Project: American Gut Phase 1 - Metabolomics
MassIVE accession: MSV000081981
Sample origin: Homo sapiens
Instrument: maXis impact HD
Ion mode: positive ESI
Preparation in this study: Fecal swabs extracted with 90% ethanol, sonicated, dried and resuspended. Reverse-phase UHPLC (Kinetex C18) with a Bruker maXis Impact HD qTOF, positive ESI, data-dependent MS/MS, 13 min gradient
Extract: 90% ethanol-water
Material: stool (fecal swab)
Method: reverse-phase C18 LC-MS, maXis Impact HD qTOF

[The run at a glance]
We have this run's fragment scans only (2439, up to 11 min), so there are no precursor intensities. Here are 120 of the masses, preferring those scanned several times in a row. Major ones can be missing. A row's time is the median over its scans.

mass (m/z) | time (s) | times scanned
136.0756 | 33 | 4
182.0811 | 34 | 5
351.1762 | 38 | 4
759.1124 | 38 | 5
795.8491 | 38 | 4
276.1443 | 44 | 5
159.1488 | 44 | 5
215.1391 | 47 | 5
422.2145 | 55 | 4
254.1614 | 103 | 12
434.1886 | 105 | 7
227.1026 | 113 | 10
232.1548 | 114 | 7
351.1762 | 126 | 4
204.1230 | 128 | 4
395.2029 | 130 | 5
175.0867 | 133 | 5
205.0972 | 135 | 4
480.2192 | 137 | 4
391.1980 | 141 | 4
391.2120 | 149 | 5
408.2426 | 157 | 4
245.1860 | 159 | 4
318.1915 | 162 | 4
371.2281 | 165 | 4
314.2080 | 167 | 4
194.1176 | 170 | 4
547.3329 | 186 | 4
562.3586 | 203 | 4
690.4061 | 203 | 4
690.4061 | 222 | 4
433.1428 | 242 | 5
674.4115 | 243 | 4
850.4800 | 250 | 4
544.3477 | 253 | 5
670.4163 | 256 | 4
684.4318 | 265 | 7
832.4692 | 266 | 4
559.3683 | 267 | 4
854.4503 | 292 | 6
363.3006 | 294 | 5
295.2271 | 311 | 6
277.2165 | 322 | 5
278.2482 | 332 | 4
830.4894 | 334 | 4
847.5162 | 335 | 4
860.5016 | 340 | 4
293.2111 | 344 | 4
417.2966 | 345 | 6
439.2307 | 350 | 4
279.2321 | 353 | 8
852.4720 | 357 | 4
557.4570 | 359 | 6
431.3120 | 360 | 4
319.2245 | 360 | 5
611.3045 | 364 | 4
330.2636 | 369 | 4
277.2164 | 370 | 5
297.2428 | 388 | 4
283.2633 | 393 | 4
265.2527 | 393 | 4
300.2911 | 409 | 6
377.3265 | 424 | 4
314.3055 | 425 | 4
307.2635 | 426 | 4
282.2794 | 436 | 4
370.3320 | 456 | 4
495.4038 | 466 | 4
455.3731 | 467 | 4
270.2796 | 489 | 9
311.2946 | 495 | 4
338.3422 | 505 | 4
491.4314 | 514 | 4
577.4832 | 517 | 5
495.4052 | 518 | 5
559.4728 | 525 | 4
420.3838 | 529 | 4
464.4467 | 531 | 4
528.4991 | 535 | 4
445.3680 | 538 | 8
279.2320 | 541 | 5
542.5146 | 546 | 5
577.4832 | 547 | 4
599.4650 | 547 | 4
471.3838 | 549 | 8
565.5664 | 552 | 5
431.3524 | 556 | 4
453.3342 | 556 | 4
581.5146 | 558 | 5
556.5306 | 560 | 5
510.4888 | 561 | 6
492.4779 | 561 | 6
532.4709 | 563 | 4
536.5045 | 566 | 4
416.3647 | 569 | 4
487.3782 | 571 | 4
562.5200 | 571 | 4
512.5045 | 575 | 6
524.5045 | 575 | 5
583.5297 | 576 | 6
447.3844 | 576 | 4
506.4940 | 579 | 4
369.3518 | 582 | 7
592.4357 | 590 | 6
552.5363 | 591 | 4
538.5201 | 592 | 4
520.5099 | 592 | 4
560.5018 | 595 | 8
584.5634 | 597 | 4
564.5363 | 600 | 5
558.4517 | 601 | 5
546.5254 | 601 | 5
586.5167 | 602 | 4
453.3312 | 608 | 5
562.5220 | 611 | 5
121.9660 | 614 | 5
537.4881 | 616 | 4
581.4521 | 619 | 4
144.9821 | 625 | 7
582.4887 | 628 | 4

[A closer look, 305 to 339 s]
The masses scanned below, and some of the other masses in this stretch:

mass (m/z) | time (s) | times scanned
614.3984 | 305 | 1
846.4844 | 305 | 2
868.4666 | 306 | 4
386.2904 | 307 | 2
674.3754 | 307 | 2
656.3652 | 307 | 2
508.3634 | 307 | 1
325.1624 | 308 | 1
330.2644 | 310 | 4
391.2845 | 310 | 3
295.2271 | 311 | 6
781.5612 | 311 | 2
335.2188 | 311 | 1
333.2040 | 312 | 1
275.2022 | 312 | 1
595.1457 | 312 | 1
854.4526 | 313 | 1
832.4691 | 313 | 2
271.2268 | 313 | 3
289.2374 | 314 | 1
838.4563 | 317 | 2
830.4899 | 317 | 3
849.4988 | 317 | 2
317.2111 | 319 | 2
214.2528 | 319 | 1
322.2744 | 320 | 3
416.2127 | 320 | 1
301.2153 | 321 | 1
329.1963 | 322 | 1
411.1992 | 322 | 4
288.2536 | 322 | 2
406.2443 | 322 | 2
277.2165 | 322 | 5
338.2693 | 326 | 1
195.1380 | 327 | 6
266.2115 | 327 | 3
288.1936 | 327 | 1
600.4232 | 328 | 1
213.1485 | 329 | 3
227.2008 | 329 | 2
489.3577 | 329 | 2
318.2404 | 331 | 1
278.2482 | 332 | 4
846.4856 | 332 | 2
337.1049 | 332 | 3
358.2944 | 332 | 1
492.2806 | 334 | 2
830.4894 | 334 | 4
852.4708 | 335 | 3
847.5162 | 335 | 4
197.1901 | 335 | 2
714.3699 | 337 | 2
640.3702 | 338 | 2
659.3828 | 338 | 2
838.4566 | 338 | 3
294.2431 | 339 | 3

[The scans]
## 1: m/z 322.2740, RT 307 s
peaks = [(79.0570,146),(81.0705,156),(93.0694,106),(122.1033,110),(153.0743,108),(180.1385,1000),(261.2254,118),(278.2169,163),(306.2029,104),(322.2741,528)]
Composition C20H36NO2+; not identified further.
Peak formulas, by exact mass: m/z 81.0705 C6H9+; m/z 93.0694 C7H9+; m/z 180.1385 C11H18NO+ (loss of C9H18O); m/z 322.2741 C20H36NO2+ precursor
Chance of each structure for C20H35NO2 [M+H]+: 0.10 N-hydroxyicosa-8,11,14-trienamide, CCCCCC=CCC=CCC=CCCCCCCC(=O)NO; 0.04 N-ethoxyoctadeca-9,12,15-trienamide, CCC=CCC=CCC=CCCCCCCCC(=O)NOCC; 0.86 other

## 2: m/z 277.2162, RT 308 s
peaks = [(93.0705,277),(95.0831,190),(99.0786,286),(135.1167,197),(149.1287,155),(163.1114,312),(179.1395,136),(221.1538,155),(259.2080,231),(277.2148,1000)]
Composition C18H29O2+; not identified further.

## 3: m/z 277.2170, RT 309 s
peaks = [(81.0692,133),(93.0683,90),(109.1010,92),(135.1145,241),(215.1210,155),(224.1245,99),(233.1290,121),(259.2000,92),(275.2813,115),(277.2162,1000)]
Ion formula probably C18H29O2+.

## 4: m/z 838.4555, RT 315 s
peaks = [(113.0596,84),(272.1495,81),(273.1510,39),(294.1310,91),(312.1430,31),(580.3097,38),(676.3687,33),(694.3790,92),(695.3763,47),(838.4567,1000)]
By mass alone: 113.0596 C6H9O2+.

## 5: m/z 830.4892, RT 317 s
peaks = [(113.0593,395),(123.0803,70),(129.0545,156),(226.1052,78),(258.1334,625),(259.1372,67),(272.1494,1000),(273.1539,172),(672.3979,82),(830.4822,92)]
C42H72NO15+; most likely C42H71NO15 as [M+H]+. No structure assigned.
Peak formulas, by exact mass: m/z 113.0593 C6H9O2+; m/z 123.0803 C8H11O+; m/z 129.0545 C6H9O3+; m/z 258.1334 C12H20NO5+; m/z 272.1494 C13H22NO5+; m/z 830.4822 C42H72NO15+ precursor

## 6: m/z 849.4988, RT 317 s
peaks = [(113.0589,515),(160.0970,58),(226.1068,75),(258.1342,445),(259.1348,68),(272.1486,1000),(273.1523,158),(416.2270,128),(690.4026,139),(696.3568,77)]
By mass alone: 160.0970 C7H14NO3+.

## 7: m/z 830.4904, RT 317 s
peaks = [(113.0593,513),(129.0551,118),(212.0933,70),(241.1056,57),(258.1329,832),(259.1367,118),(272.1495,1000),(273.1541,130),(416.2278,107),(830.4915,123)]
Ion formula probably C42H72NO15+.
Peak formulas, by exact mass: m/z 113.0593 C6H9O2+; m/z 129.0551 C6H9O3+; m/z 241.1056 C12H17O5+; m/z 258.1329 C12H20NO5+; m/z 272.1495 C13H22NO5+; m/z 416.2278 C20H34NO8+; m/z 830.4915 C42H72NO15+ precursor

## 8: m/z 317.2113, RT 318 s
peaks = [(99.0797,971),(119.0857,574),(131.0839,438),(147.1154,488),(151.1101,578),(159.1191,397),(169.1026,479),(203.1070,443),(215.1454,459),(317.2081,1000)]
By mass alone: 119.0857 C9H11+.

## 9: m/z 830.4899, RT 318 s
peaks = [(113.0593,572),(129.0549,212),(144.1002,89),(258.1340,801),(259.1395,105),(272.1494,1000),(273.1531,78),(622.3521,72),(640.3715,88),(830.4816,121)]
Ion formula probably C42H72NO15+.
Peak formulas, by exact mass: m/z 113.0593 C6H9O2+; m/z 129.0549 C6H9O3+; m/z 258.1340 C12H20NO5+; m/z 272.1494 C13H22NO5+; m/z 830.4816 C42H72NO15+ precursor

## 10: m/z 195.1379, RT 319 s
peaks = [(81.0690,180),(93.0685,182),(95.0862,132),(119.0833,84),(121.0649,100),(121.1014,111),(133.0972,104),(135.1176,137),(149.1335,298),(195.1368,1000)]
Composition C12H19O2+; not identified further.

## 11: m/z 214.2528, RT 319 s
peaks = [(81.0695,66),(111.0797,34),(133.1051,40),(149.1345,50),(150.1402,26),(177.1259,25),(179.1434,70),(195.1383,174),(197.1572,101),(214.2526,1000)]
Ion formula probably C14H32N+.

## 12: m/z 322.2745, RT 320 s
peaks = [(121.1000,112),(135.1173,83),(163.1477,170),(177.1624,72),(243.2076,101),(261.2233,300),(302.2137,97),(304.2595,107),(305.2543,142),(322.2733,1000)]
C20H36NO2+; most likely C20H35NO2 as [M+H]+. No structure assigned.

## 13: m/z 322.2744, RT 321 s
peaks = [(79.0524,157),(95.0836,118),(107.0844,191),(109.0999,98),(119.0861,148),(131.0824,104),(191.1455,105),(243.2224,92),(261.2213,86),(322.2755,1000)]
Not annotated.

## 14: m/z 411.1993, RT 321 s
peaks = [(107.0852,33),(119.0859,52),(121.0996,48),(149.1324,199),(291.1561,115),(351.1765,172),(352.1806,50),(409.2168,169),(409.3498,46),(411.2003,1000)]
Ion formula probably C19H32NaO8+.
Peak formulas, by exact mass: m/z 107.0852 C8H11+; m/z 119.0859 C9H11+; m/z 149.1324 C11H17+; m/z 291.1561 C15H24NaO4+ (loss of C4H8O4); m/z 351.1765 C17H28NaO6+ (loss of C2H4O2); m/z 411.2003 C19H32NaO8+ precursor

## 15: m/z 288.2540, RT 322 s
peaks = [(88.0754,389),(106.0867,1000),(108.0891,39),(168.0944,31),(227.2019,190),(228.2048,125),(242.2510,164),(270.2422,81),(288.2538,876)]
Likely Lauryl diethanolamide, CCCCCCCCCCCC(=O)N(CCO)CCO or a close isomer (C16H33NO3, [M+H]+). Likely class: Fatty Acyls. A better scan would help confirm this.
Peak formulas, by exact mass: m/z 88.0754 C4H10NO+; m/z 106.0867 C4H12NO2+ (loss of C12H22O); m/z 270.2422 C16H32NO2+ (loss of H2O); m/z 288.2538 C16H34NO3+ precursor
Chance of each structure for C16H33NO3 [M+H]+: 0.35 Lauryl diethanolamide, CCCCCCCCCCCC(=O)N(CCO)CCO; 0.65 other

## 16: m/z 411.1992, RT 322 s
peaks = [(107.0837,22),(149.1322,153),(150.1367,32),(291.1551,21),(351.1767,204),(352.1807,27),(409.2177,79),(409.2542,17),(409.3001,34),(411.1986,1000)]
Ion formula probably C19H32NaO8+. A better scan would help confirm this.
Peak formulas, by exact mass: m/z 149.1322 C11H17+; m/z 291.1551 C15H24NaO4+ (loss of C4H8O4); m/z 351.1767 C17H28NaO6+ (loss of C2H4O2); m/z 411.1986 C19H32NaO8+ precursor

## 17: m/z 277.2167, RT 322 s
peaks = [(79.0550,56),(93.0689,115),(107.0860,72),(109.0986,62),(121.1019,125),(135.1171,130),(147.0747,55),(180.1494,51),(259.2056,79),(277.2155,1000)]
Composition C18H29O2+; not identified further.

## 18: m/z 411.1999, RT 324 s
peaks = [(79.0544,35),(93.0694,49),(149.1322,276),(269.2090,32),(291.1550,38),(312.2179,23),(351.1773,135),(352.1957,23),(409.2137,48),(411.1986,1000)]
C19H32NaO8+; most likely C19H32O8 as [M+Na]+. No structure assigned. Likely class: Carboxylic acids and derivatives. A better scan would help confirm this.
Peak formulas, by exact mass: m/z 79.0544 C6H7+; m/z 93.0694 C7H9+; m/z 149.1322 C11H17+; m/z 291.1550 C15H24NaO4+ (loss of C4H8O4); m/z 351.1773 C17H28NaO6+ (loss of C2H4O2); m/z 411.1986 C19H32NaO8+ precursor

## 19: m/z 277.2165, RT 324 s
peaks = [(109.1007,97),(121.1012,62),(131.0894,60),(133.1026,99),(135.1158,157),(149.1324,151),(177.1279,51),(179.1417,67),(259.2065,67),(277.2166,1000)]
Composition C18H29O2+; not identified further.

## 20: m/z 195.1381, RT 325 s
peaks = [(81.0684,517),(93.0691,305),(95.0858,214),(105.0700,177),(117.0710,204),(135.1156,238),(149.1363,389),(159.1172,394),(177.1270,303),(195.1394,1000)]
Neutral losses: H2O to 177.1270, 2 H2O to 159.1172, C2H4O2 to 135.1156. By mass alone: 105.0700 C8H9+, 95.0858 C7H11+, 93.0691 C7H9+.

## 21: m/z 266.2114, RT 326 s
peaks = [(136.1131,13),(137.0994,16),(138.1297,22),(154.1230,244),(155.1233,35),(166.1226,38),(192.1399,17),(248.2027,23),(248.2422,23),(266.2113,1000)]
Ion formula probably C16H28NO2+. Another ion of the same compound would help confirm this.
Peak formulas, by exact mass: m/z 154.1230 C9H16NO+ (loss of C7H12O); m/z 166.1226 C10H16NO+ (loss of C6H12O); m/z 266.2113 C16H28NO2+ precursor

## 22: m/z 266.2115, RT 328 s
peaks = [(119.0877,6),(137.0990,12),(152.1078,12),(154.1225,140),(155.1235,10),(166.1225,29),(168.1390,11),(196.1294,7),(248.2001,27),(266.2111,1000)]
Composition C16H28NO2+; not identified further.
Peak formulas, by exact mass: m/z 154.1225 C9H16NO+ (loss of C7H12O); m/z 166.1225 C10H16NO+ (loss of C6H12O); m/z 248.2001 C16H26NO+ (loss of H2O); m/z 266.2111 C16H28NO2+ precursor

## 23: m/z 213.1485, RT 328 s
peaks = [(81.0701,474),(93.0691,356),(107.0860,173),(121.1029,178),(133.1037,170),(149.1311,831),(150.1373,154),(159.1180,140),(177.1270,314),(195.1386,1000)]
Composition C12H21O3+; not identified further. Another ion of the same compound would help confirm this.

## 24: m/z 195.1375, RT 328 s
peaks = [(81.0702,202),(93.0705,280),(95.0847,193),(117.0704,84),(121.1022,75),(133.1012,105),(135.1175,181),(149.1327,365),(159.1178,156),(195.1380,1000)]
Composition C12H19O2+; not identified further. A better scan would help confirm this.
Peak formulas, by exact mass: m/z 81.0702 C6H9+ (loss of C6H10O2); m/z 93.0705 C7H9+ (loss of C5H10O2); m/z 95.0847 C7H11+ (loss of C5H8O2); m/z 117.0704 C9H9+; m/z 133.1012 C10H13+ (loss of C2H6O2); m/z 135.1175 C10H15+ (loss of C2H4O2); m/z 149.1327 C11H17+ (loss of CH2O2); m/z 195.1380 C12H19O2+ precursor

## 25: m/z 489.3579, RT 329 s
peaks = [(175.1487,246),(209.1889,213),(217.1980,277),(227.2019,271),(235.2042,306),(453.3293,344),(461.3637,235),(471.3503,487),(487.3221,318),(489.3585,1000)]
Composition C30H49O5+; not identified further.

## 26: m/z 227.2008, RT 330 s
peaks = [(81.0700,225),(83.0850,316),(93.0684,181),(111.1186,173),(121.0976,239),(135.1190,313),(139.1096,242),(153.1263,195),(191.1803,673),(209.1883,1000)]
Composition C14H27O2+; not identified further. Another ion of the same compound would help confirm this.

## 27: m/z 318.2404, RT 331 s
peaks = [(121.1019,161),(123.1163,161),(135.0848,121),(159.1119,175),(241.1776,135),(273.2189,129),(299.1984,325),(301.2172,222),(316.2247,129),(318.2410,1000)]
Neutral losses: CH3NO to 273.2189. By mass alone: 123.1163 C9H15+.

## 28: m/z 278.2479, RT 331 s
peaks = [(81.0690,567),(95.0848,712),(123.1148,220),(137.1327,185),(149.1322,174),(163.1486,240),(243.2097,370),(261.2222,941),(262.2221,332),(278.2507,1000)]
Neutral losses: H2O + NH3 to 243.2097. By mass alone: 149.1322 C11H17+, 137.1327 C10H17+, 95.0848 C7H11+.

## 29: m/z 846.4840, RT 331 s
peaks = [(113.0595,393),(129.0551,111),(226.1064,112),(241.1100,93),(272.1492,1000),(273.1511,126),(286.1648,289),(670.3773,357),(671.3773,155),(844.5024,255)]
Ion formula probably C42H72NO16+.
Peak formulas, by exact mass: m/z 113.0595 C6H9O2+; m/z 129.0551 C6H9O3+; m/z 226.1064 C11H16NO4+; m/z 272.1492 C13H22NO5+; m/z 286.1648 C14H24NO5+; m/z 670.3773 C34H56NO12+ (loss of C8H16O4)

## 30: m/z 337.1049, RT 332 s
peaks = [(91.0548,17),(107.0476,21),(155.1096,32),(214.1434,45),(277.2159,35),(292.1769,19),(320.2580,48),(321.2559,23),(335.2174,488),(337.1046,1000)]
Ion formula probably C18H18NaO5+. A better scan would help confirm this.

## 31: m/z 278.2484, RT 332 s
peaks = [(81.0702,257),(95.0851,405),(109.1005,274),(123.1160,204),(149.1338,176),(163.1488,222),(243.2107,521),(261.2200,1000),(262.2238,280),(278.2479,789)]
Ion formula probably C18H32NO+.
Peak formulas, by exact mass: m/z 81.0702 C6H9+ (loss of C12H23NO); m/z 95.0851 C7H11+ (loss of C11H21NO); m/z 109.1005 C8H13+ (loss of C10H19NO); m/z 123.1160 C9H15+ (loss of C9H17NO); m/z 243.2107 C18H27+ (loss of H2O + NH3); m/z 261.2200 C18H29O+ (loss of NH3); m/z 278.2479 C18H32NO+ precursor

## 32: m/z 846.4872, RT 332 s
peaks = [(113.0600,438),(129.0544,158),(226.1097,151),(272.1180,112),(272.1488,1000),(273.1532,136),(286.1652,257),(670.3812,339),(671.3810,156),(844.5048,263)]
Ion formula probably C42H72NO16+.
Peak formulas, by exact mass: m/z 113.0600 C6H9O2+; m/z 129.0544 C6H9O3+; m/z 272.1180 C20H16O+•; m/z 272.1488 C13H22NO5+; m/z 286.1652 C14H24NO5+; m/z 671.3810 C31H59O15+ (loss of C11H13NO)

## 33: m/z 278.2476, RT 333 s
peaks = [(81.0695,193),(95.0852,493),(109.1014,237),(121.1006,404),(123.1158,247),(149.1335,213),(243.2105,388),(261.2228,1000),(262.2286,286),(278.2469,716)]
Composition C18H32NO+; not identified further.
Peak formulas, by exact mass: m/z 81.0695 C6H9+ (loss of C12H23NO); m/z 95.0852 C7H11+ (loss of C11H21NO); m/z 109.1014 C8H13+ (loss of C10H19NO); m/z 121.1006 C9H13+ (loss of C9H19NO); m/z 123.1158 C9H15+ (loss of C9H17NO); m/z 243.2105 C18H27+ (loss of H2O + NH3); m/z 278.2469 C18H32NO+ precursor

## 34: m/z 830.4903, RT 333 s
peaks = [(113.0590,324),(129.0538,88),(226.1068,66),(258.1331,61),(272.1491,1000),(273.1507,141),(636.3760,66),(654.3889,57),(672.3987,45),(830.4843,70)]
C42H72NO15+; most likely C42H71NO15 as [M+H]+. No structure assigned.
Peak formulas, by exact mass: m/z 113.0590 C6H9O2+; m/z 129.0538 C6H9O3+; m/z 226.1068 C11H16NO4+; m/z 258.1331 C12H20NO5+; m/z 272.1491 C13H22NO5+

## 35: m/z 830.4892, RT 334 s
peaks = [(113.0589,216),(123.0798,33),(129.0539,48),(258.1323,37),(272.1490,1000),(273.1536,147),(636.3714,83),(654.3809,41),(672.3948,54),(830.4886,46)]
C42H72NO15+; most likely C42H71NO15 as [M+H]+. No structure assigned.
Peak formulas, by exact mass: m/z 113.0589 C6H9O2+; m/z 129.0539 C6H9O3+; m/z 272.1490 C13H22NO5+; m/z 636.3714 C34H54NO10+ (loss of C8H18O5); m/z 672.3948 C34H58NO12+ (loss of C8H14O3); m/z 830.4886 C42H72NO15+ precursor

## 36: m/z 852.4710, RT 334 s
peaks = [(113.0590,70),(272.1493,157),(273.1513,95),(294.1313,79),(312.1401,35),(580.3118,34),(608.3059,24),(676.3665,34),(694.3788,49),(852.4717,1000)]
Elutes with scan 34, and together they fit one molecule, C42H71NO15, as [M+H]+ there and [M+Na]+ here. The ion is then C42H71NNaO15+.
Peak formulas, by exact mass: m/z 113.0590 C6H9O2+; m/z 272.1493 C13H22NO5+; m/z 273.1513 C20H19N+•; m/z 294.1313 C13H21NNaO5+; m/z 312.1401 C13H23NNaO6+; m/z 580.3118 C30H46NO10+; m/z 608.3059 C31H46NO11+; m/z 676.3665 C34H55NNaO11+ (loss of C8H16O4); m/z 694.3788 C36H56NO12+; m/z 852.4717 C42H71NNaO15+ precursor

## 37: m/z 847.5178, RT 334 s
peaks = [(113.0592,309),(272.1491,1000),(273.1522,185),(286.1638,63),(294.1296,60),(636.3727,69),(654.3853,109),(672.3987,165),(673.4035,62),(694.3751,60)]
Comes out with scan 34, and together they fit one molecule, C42H71NO15, as [M+H]+ there and [M+NH4]+ here. So this ion is probably C42H75N2O15+.
Peak formulas, by exact mass: m/z 113.0592 C6H9O2+; m/z 272.1491 C13H22NO5+; m/z 286.1638 C14H24NO5+; m/z 654.3853 C34H56NO11+ (loss of C8H19NO4)

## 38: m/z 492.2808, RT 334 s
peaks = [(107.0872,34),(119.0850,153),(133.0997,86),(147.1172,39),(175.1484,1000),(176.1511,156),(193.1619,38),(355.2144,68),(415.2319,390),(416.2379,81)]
C23H42NO10+; most likely C23H38O10 as [M+NH4]+. No structure assigned. Likely class: Carboxylic acids and derivatives.
Peak formulas, by exact mass: m/z 119.0850 C9H11+; m/z 175.1484 C13H19+; m/z 415.2319 C21H35O8+ (loss of C2H7NO2)
Chance of each structure for C23H38O10 [M+NH4]+: 0.09 (4,6,7,9-tetraacetyloxy-5-propyldecan-2-yl) acetate, CCCC(C(CC(C)OC(C)=O)OC(C)=O)C(OC(C)=O)C(CC(C)OC(C)=O)OC(C)=O; 0.05 CCCC(CC(CC(CC(CC(C)OC(C)=O)OC(C)=O)OC(C)=O)OC(C)=O)OC(C)=O (in silico); 0.86 other

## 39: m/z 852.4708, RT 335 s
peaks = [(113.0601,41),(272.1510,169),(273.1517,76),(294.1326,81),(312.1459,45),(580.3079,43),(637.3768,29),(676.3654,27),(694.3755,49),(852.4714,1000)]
Comes out with scan 34, and the two masses fit one molecule, C42H71NO15, as [M+H]+ there and [M+Na]+ here. So this ion is probably C42H71NNaO15+.
Peak formulas, by exact mass: m/z 113.0601 C6H9O2+; m/z 294.1326 C15H20NO5+; m/z 580.3079 C28H47NNaO10+; m/z 676.3654 C34H55NNaO11+ (loss of C8H16O4); m/z 852.4714 C42H71NNaO15+ precursor

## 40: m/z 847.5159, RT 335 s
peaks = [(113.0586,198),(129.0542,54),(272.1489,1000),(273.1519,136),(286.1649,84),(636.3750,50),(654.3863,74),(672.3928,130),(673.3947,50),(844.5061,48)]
Comes out with scan 34, and together they fit one molecule, C42H71NO15, as [M+H]+ there and [M+NH4]+ here. The ion is then C42H75N2O15+.
Peak formulas, by exact mass: m/z 113.0586 C6H9O2+; m/z 129.0542 C6H9O3+; m/z 272.1489 C13H22NO5+; m/z 286.1649 C14H24NO5+; m/z 672.3928 C34H58NO12+ (loss of C8H17NO3)

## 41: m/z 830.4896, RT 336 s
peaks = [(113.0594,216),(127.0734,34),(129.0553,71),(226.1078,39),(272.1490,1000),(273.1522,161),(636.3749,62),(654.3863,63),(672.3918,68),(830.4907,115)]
C42H72NO15+; most likely C42H71NO15 as [M+H]+. No structure assigned.
Peak formulas, by exact mass: m/z 113.0594 C6H9O2+; m/z 129.0553 C6H9O3+; m/z 272.1490 C13H22NO5+; m/z 636.3749 C34H54NO10+ (loss of C8H18O5); m/z 830.4907 C42H72NO15+ precursor

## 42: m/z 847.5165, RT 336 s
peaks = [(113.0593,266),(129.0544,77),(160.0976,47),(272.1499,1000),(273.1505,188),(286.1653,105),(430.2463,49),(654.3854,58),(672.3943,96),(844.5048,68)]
Appears at about the same time as scan 34, and together they fit one molecule, C42H71NO15, as [M+H]+ there and [M+NH4]+ here. That would make the ion C42H75N2O15+.

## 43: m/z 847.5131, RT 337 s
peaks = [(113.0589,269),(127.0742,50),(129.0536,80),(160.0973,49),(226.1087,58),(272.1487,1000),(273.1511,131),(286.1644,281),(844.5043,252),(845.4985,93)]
Elutes with scan 34, and together they fit one molecule, C42H71NO15, as [M+H]+ there and [M+NH4]+ here. So this ion is probably C42H75N2O15+.
Peak formulas, by exact mass: m/z 113.0589 C6H9O2+; m/z 127.0742 C7H11O2+; m/z 129.0536 C6H9O3+; m/z 160.0973 C7H14NO3+; m/z 272.1487 C13H22NO5+; m/z 286.1644 C14H24NO5+

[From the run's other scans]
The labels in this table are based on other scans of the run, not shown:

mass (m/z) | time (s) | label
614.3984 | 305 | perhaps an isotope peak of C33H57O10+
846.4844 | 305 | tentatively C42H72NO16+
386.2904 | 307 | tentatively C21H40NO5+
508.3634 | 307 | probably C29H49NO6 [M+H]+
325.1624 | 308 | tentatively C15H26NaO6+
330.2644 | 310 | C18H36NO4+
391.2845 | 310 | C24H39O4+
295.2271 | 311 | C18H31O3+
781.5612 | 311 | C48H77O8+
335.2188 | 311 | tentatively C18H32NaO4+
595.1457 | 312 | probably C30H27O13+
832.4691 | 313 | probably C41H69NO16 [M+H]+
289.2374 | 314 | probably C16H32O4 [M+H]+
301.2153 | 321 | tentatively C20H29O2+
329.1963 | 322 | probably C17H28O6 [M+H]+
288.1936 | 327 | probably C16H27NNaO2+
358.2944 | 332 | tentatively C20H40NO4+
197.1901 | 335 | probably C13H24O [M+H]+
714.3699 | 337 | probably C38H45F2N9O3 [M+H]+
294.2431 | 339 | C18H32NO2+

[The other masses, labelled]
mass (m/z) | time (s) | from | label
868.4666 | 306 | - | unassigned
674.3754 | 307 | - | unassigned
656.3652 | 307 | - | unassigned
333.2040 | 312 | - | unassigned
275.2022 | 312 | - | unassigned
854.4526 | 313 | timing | probably [M+Na]+ of the molecule that gives 832.4691 (C41H69NO16)
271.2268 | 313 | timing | probably [M+H-H2O]+ of the molecule that gives 289.2374 (C16H32O4)
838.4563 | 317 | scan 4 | unassigned
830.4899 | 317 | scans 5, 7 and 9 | probably C42H71NO15 [M+H]+
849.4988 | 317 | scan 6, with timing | probably [M+NH4]+ of the molecule that gives 832.4691 (C41H69NO16)
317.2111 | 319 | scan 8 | unassigned
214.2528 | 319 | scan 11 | tentatively C14H32N+
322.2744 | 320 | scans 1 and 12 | probably C20H35NO2 [M+H]+
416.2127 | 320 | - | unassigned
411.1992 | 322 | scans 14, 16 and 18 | probably C19H32O8 [M+Na]+
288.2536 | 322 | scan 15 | likely Lauryl diethanolamide or an isomer, C16H33NO3 [M+H]+, usually a lab contaminant
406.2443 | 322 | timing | probably [M+NH4]+ of the molecule that gives 411.1992 (C19H32O8)
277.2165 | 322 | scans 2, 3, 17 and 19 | probably C18H29O2+
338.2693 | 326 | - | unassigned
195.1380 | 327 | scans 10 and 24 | probably C12H19O2+
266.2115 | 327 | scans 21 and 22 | tentatively C16H28NO2+
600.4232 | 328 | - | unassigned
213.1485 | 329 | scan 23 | probably C12H21O3+
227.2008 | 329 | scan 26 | probably C14H27O2+
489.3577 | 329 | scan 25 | probably C30H49O5+
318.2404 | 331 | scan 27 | unassigned
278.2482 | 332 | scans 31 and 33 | tentatively C18H32NO+
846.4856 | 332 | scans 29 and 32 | tentatively C42H72NO16+
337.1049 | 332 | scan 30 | tentatively C18H18NaO5+
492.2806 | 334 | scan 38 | probably C23H38O10 [M+NH4]+
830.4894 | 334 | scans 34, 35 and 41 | probably C42H71NO15 [M+H]+
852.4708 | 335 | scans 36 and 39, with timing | probably [M+Na]+ of the molecule that gives 830.4894 (C42H71NO15)
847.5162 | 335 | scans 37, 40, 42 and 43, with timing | probably [M+NH4]+ of the molecule that gives 830.4894 (C42H71NO15)
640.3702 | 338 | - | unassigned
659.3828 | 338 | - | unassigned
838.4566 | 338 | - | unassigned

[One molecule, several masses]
- At 313 s, 3 masses probably come from one molecule, C41H69NO16: 832.4691 [M+H]+, 854.4526 [M+Na]+ and 849.4988 [M+NH4]+.
- At 314 s, 2 masses probably come from one molecule, C16H32O4: 289.2374 [M+H]+ and 271.2268 [M+H-H2O]+.
- At 322 s, 2 masses probably come from one molecule, C19H32O8: 411.1992 [M+Na]+ and 406.2443 [M+NH4]+.
- At 334 s, 3 masses probably come from one molecule, C42H71NO15: 830.4894 [M+H]+, 852.4708 [M+Na]+ and 847.5162 [M+NH4]+.